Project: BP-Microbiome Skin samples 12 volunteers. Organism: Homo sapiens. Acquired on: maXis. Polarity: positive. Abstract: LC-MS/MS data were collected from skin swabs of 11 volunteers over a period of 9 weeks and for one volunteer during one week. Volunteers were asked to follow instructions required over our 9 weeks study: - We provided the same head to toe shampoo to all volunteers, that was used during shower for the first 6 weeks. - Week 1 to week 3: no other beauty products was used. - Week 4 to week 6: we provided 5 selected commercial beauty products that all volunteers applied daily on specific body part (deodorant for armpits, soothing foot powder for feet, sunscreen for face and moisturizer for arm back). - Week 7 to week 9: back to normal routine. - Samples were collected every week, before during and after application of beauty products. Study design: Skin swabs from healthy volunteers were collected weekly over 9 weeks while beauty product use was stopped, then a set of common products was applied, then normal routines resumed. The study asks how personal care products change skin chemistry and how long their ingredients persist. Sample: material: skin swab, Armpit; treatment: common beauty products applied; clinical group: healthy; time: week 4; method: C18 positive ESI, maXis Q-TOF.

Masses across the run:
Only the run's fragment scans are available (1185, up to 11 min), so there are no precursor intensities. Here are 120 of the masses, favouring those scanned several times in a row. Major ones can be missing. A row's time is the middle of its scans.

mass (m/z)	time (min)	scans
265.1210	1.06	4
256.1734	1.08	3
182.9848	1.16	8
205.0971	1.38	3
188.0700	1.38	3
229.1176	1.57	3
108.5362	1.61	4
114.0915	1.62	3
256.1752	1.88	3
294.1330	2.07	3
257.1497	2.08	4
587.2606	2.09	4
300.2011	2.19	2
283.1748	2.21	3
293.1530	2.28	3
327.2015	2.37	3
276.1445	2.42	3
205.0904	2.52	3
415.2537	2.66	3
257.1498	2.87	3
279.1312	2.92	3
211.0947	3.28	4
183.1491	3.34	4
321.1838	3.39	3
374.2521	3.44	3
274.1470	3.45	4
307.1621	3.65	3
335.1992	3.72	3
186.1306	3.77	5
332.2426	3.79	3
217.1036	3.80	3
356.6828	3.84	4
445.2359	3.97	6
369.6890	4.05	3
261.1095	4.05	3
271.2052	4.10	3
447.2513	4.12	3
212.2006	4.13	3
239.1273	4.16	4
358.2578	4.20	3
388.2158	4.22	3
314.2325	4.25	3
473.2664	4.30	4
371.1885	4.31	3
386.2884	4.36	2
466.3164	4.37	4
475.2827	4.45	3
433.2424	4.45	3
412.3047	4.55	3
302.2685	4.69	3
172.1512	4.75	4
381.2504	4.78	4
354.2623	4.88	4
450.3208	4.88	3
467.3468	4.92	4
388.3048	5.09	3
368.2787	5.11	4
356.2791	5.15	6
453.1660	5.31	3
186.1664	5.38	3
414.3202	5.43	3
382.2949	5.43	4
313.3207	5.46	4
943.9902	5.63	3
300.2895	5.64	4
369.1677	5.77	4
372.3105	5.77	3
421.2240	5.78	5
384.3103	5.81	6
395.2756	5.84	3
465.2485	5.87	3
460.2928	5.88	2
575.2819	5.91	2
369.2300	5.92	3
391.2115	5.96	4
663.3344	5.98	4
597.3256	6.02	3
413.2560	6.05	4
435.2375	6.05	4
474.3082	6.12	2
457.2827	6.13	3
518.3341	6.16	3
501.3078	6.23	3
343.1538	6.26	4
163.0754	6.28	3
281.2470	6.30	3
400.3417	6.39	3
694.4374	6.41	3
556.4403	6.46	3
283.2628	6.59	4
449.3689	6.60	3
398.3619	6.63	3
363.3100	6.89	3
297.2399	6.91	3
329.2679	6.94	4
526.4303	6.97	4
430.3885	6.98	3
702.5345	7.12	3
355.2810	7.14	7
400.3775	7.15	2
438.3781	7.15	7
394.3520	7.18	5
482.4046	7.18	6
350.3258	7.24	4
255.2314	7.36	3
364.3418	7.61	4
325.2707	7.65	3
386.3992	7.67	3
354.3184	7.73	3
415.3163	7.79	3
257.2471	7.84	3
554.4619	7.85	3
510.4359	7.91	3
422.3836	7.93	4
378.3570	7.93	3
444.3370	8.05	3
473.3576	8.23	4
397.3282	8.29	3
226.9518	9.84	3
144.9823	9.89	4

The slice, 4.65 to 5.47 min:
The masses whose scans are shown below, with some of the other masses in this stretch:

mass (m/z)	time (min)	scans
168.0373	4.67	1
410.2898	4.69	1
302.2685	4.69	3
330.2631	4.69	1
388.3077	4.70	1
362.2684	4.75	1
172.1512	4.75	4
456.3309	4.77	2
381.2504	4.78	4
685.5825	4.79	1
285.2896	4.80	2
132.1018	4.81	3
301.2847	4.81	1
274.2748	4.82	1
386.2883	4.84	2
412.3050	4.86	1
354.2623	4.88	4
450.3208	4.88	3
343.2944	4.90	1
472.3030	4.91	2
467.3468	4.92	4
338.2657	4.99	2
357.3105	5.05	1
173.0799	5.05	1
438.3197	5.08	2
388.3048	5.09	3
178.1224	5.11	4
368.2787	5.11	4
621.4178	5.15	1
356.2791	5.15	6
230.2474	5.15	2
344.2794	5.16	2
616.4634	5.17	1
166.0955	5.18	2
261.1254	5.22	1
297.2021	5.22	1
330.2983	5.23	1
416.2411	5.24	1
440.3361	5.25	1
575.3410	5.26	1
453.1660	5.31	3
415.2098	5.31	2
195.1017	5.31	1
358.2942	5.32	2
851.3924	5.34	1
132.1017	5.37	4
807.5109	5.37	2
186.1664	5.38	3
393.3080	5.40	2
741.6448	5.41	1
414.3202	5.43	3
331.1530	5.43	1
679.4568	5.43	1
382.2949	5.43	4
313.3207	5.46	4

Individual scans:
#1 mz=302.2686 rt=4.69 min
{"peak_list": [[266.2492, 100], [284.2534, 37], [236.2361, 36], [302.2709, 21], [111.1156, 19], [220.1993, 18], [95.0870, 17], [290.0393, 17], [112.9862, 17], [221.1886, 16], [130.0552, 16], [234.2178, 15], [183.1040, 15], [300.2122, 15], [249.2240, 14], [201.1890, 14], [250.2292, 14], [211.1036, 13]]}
Ion formula probably C17H36NO3+.

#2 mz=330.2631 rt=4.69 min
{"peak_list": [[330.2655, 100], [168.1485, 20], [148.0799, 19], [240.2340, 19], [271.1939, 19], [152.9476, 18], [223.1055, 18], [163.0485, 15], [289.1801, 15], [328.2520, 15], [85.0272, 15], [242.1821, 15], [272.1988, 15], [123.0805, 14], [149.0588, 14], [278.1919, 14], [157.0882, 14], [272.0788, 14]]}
Ion formula probably C18H36NO4+. A better scan would help confirm this.

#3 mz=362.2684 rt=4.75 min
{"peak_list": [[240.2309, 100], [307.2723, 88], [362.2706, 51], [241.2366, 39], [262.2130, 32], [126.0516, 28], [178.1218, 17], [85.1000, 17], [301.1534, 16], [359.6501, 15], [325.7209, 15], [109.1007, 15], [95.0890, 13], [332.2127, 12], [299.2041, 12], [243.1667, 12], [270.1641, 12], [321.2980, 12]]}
Ion formula probably C22H36NO3+. Much of the strong signal is not assigned to this ion.

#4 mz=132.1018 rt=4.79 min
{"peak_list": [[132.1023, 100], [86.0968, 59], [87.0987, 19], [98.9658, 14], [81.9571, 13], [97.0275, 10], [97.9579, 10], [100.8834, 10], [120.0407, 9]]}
C6H14NO2+; most likely C6H13NO2 as [M+H]+. No structure assigned.

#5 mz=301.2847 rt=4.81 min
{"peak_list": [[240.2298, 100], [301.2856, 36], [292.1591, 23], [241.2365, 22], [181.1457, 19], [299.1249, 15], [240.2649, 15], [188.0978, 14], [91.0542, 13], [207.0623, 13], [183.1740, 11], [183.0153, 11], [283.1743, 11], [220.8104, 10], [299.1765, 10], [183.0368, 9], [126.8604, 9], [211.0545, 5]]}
Ion formula probably C17H37N2O2+. A better scan would help confirm this.

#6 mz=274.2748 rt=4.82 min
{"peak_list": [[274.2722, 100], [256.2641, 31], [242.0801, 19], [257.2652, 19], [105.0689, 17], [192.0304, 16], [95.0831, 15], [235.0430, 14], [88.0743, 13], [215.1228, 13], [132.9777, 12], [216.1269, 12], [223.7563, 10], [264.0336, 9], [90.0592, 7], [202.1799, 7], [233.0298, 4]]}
Composition C16H36NO2+; not identified further.

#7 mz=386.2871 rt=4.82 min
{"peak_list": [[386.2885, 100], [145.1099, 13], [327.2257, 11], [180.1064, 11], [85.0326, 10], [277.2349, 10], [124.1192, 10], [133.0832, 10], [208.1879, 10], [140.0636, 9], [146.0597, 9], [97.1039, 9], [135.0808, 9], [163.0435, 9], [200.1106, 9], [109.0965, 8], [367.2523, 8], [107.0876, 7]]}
Ion formula probably C21H40NO5+. A better scan would help confirm this.

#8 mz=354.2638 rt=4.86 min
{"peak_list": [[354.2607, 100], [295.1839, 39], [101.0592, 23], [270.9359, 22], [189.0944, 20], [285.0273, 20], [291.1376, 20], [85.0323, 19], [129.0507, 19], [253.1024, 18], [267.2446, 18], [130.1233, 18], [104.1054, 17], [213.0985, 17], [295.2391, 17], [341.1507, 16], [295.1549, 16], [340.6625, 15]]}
Ion formula probably C20H36NO4+. A better scan would help confirm this. Much of the strong signal is not assigned to this ion.

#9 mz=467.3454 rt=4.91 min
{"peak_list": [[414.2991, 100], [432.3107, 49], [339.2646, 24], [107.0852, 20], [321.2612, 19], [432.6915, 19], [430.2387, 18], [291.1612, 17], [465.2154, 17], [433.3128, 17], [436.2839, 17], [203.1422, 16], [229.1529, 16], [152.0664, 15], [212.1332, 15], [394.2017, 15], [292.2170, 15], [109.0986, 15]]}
Likely Glycoursodeoxycholic acid, CC(CCC(=O)NCC(=O)O)C1CCC2C3C(O)CC4CC(O)CCC4(C)C3CCC12C or a close isomer (C26H43NO5, [M+NH4]+). Class: Steroids and steroid derivatives. A better scan would help confirm this.
Peak assignments:
107.0852 C8H11+
203.1422 C14H19O+
229.1529 C11H21N2O3+
321.2612 C17H37O5+ (C9H10N2 lost)
339.2646 C19H35N2O3+ (C7H12O2 lost)
414.2991 C26H40NO3+ (2 H2O + NH3 lost)
432.3107 C26H42NO4+ (H2O + NH3 lost)

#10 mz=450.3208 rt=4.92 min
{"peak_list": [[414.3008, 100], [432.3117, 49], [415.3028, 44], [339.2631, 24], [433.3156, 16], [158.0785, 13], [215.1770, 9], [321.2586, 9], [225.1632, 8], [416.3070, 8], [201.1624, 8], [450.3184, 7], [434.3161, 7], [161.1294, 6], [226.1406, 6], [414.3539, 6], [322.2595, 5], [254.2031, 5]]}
Comes out with scan 9, and together they fit one molecule, C26H43NO5, as [M+NH4]+ there and [M+H]+ here. That would make the ion C26H44NO5+.
Peak assignments:
201.1624 C15H21+
225.1632 C17H21+
321.2586 C24H33+
322.2595 C16H36NO5+ (C10H8 lost)
414.3008 C26H40NO3+ (2 H2O lost)
432.3117 C26H42NO4+ (H2O lost)
450.3184 C26H44NO5+ (precursor)

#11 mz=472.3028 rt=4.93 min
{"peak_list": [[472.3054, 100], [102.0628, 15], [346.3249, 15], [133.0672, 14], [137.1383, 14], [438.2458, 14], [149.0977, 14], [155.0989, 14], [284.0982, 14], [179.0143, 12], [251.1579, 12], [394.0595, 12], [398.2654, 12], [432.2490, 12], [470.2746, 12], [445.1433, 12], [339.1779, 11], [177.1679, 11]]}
Appears at about the same time as scan 9, and the two masses fit one molecule, C26H43NO5, as [M+NH4]+ there and [M+Na]+ here. The ion is then C26H43NNaO5+.

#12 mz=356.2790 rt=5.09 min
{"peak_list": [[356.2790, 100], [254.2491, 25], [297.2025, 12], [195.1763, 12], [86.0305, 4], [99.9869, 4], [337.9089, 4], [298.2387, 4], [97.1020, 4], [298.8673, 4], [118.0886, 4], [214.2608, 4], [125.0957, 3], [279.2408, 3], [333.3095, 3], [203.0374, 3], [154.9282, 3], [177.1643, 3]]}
Ion formula probably C20H38NO4+.

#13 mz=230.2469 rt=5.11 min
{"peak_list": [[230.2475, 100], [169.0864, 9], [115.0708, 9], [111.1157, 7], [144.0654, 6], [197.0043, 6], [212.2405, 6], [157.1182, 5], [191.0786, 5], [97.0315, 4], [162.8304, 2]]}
Composition C14H32NO+; not identified further. A better scan would help confirm this.

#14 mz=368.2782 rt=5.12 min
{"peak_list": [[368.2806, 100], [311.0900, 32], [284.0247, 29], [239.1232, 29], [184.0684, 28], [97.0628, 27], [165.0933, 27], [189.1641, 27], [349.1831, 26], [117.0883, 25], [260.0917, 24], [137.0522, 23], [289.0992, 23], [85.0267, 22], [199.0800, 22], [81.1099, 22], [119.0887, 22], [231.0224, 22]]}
Ion formula probably C21H38NO4+. A better scan would help confirm this. Much of the strong signal is not assigned to this ion.

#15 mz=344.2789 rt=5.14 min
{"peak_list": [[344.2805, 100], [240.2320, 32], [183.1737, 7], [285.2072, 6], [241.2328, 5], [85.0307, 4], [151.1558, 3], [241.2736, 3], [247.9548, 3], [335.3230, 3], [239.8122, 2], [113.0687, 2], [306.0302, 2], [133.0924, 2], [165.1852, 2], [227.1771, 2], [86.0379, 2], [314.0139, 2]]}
Ion formula probably C19H38NO4+. Class: Fatty Acyls.
Peak assignments:
183.1737 C12H23O+ (C7H15NO3 lost)
227.1771 C17H23+
240.2320 C15H30NO+ (C4H8O3 lost)
285.2072 C16H29O4+ (C3H9N lost)
344.2805 C19H38NO4+ (precursor)

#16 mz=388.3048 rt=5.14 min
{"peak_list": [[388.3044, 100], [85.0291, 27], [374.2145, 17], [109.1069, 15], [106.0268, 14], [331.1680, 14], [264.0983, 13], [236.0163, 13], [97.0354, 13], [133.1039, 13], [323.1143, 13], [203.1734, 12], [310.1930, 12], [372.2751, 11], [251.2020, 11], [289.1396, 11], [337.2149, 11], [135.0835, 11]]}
Ion formula probably C21H42NO5+. A better scan would help confirm this. Much of the strong signal is not assigned to this ion.

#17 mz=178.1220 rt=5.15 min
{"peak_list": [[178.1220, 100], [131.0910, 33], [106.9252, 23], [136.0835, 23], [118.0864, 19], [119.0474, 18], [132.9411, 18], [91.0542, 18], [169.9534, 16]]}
Ion formula probably C11H16NO+. A better scan would help confirm this. Much of the strong signal is not assigned to this ion.

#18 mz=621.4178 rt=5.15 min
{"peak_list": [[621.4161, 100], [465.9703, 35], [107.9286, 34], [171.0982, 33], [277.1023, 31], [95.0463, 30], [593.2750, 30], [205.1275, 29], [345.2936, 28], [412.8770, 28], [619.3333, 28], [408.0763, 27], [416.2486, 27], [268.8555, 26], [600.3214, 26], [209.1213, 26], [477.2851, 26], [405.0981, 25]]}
Ion formula probably C30H62NaO11+. Another ion of the same compound would help confirm this. Much of the strong signal is not assigned to this ion.

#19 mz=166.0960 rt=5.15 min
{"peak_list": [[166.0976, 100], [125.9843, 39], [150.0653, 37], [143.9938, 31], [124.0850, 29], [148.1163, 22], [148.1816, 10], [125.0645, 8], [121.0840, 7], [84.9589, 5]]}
Ion formula probably C8H12N3O+. A better scan would help confirm this.

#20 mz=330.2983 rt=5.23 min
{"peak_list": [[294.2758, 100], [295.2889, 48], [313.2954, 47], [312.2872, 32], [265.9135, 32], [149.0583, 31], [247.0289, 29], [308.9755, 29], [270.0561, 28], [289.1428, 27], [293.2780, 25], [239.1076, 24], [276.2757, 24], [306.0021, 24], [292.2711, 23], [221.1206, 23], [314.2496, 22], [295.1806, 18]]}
Ion formula probably C19H40NO3+. A better scan would help confirm this.

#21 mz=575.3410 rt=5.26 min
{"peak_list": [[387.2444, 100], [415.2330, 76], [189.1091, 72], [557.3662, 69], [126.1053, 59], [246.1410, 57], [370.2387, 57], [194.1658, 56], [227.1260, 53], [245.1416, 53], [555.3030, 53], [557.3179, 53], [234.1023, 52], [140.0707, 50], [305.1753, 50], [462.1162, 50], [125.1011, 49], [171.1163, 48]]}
Composition C29H51O11+; not identified further. A better scan would help confirm this. Much of the strong signal is not assigned to this ion.

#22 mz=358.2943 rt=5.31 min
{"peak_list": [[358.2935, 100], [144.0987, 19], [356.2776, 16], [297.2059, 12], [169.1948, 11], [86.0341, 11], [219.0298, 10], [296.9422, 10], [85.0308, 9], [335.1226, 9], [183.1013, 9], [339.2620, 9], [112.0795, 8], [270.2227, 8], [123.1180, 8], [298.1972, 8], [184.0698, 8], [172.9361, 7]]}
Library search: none. Formula: undetermined. By mass alone: 169.1948 C12H25+, 123.1180 C9H15+.

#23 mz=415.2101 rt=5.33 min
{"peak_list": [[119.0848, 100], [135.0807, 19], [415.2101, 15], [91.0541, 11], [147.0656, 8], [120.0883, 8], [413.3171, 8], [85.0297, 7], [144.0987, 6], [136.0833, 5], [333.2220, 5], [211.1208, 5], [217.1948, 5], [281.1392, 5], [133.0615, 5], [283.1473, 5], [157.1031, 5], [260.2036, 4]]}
Ion formula probably C24H31O6+.
Peak assignments:
85.0297 C4H5O2+
91.0541 C7H7+
119.0848 C9H11+
135.0807 C9H11O+
147.0656 C6H11O4+
217.1948 C16H25+ (C8H6O6 lost)
281.1392 C15H21O5+ (C9H10O lost)
283.1473 C22H19+
415.2101 C24H31O6+ (precursor)

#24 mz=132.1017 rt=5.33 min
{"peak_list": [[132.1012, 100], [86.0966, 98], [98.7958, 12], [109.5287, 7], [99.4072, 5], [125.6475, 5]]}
C6H14NO2+; most likely C6H13NO2 as [M+H]+. No structure assigned. Class: Carboxylic acids and derivatives.
Candidates for C6H13NO2 [M+H]+, with the chance of each:
Leucine, CC(C)CC(N)C(=O)O 23%
Isoleucine, CCC(C)C(N)C(=O)O 10%
something else 67%
Peak assignments:
86.0966 C5H12N+ (CH2O2 lost)
132.1012 C6H14NO2+ (precursor)

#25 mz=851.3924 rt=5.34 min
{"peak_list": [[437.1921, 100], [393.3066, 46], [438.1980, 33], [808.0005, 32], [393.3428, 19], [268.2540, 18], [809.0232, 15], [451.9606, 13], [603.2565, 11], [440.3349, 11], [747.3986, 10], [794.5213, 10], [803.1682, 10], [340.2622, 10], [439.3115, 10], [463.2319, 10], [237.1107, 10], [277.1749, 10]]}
Ion formula probably C48H60NaO12+. Another ion of the same compound would help confirm this. Much of the strong signal is not assigned to this ion.

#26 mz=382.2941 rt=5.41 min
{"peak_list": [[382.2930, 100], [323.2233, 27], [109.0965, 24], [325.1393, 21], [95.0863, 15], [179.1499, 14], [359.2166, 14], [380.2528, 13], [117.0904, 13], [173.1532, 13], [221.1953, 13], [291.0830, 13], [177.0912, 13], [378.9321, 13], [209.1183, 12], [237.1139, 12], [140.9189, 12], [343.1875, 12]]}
Ion formula probably C22H40NO4+. A better scan would help confirm this.

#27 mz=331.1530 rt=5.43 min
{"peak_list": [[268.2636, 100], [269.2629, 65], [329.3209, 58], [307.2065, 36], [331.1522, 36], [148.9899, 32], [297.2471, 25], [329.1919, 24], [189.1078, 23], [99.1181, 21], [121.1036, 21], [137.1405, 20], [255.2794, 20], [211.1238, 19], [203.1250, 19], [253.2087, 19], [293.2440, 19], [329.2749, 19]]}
Ion formula probably C14H28NaO5S+. Another ion of the same compound would help confirm this. Much of the strong signal is not assigned to this ion.

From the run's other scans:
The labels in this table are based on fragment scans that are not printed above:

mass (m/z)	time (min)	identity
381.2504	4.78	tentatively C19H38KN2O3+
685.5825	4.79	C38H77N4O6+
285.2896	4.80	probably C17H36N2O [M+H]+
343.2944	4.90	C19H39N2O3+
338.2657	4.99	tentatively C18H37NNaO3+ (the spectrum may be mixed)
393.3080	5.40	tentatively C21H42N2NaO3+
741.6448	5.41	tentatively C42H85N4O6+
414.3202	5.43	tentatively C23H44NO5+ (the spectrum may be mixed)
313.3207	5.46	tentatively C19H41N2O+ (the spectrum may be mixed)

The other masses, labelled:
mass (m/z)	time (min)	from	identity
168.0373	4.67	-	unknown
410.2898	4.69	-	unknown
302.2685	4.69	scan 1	tentatively C17H36NO3+
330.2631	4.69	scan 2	tentatively C18H36NO4+
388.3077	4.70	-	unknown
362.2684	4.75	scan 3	tentatively C22H36NO3+ (the spectrum may be mixed)
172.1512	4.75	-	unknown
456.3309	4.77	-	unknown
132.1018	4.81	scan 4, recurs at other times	probably C6H13NO2 [M+H]+ (perhaps background, or a peak's tail)
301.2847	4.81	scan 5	tentatively C17H37N2O2+
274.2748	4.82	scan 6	probably C16H36NO2+
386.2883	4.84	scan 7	tentatively C21H40NO5+
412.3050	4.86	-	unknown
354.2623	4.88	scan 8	tentatively C20H36NO4+ (the spectrum may be mixed)
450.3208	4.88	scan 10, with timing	probably [M+H]+ of the molecule that gives 467.3468 (likely Glycoursodeoxycholic acid or an isomer)
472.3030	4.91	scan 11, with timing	probably [M+Na]+ of the molecule that gives 467.3468 (likely Glycoursodeoxycholic acid or an isomer)
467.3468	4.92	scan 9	likely Glycoursodeoxycholic acid or an isomer, C26H43NO5 [M+NH4]+
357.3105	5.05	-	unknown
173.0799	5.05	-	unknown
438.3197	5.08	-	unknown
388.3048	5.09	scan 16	tentatively C21H42NO5+ (the spectrum may be mixed)
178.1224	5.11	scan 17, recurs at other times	tentatively C11H16NO+ (the spectrum may be mixed) (perhaps background, or a peak's tail)
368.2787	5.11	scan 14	tentatively C21H38NO4+ (the spectrum may be mixed)
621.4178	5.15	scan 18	tentatively C30H62NaO11+ (the spectrum may be mixed)
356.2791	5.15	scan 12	tentatively C20H38NO4+
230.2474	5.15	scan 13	probably C14H32NO+
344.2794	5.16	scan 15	tentatively C19H38NO4+
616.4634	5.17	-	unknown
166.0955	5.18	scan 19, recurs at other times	tentatively C8H12N3O+ (perhaps background, or a peak's tail)
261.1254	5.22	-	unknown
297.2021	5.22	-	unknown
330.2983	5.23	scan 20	tentatively C19H40NO3+
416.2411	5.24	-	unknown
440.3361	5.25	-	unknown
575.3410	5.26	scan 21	probably C29H51O11+ (the spectrum may be mixed)
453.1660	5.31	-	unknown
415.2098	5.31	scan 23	tentatively C24H31O6+
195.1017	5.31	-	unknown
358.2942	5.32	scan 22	unknown
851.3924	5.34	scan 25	tentatively C48H60NaO12+ (the spectrum may be mixed)
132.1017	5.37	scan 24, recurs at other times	probably C6H13NO2 [M+H]+ (perhaps background, or a peak's tail)
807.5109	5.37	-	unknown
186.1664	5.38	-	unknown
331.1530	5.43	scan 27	tentatively C14H28NaO5S+ (the spectrum may be mixed)
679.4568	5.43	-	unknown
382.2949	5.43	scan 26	tentatively C22H40NO4+

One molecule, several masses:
- At 4.92 min, 3 masses probably come from one molecule, likely Glycoursodeoxycholic acid or an isomer (C26H43NO5): 467.3468 [M+NH4]+, 450.3208 [M+H]+ and 472.3030 [M+Na]+.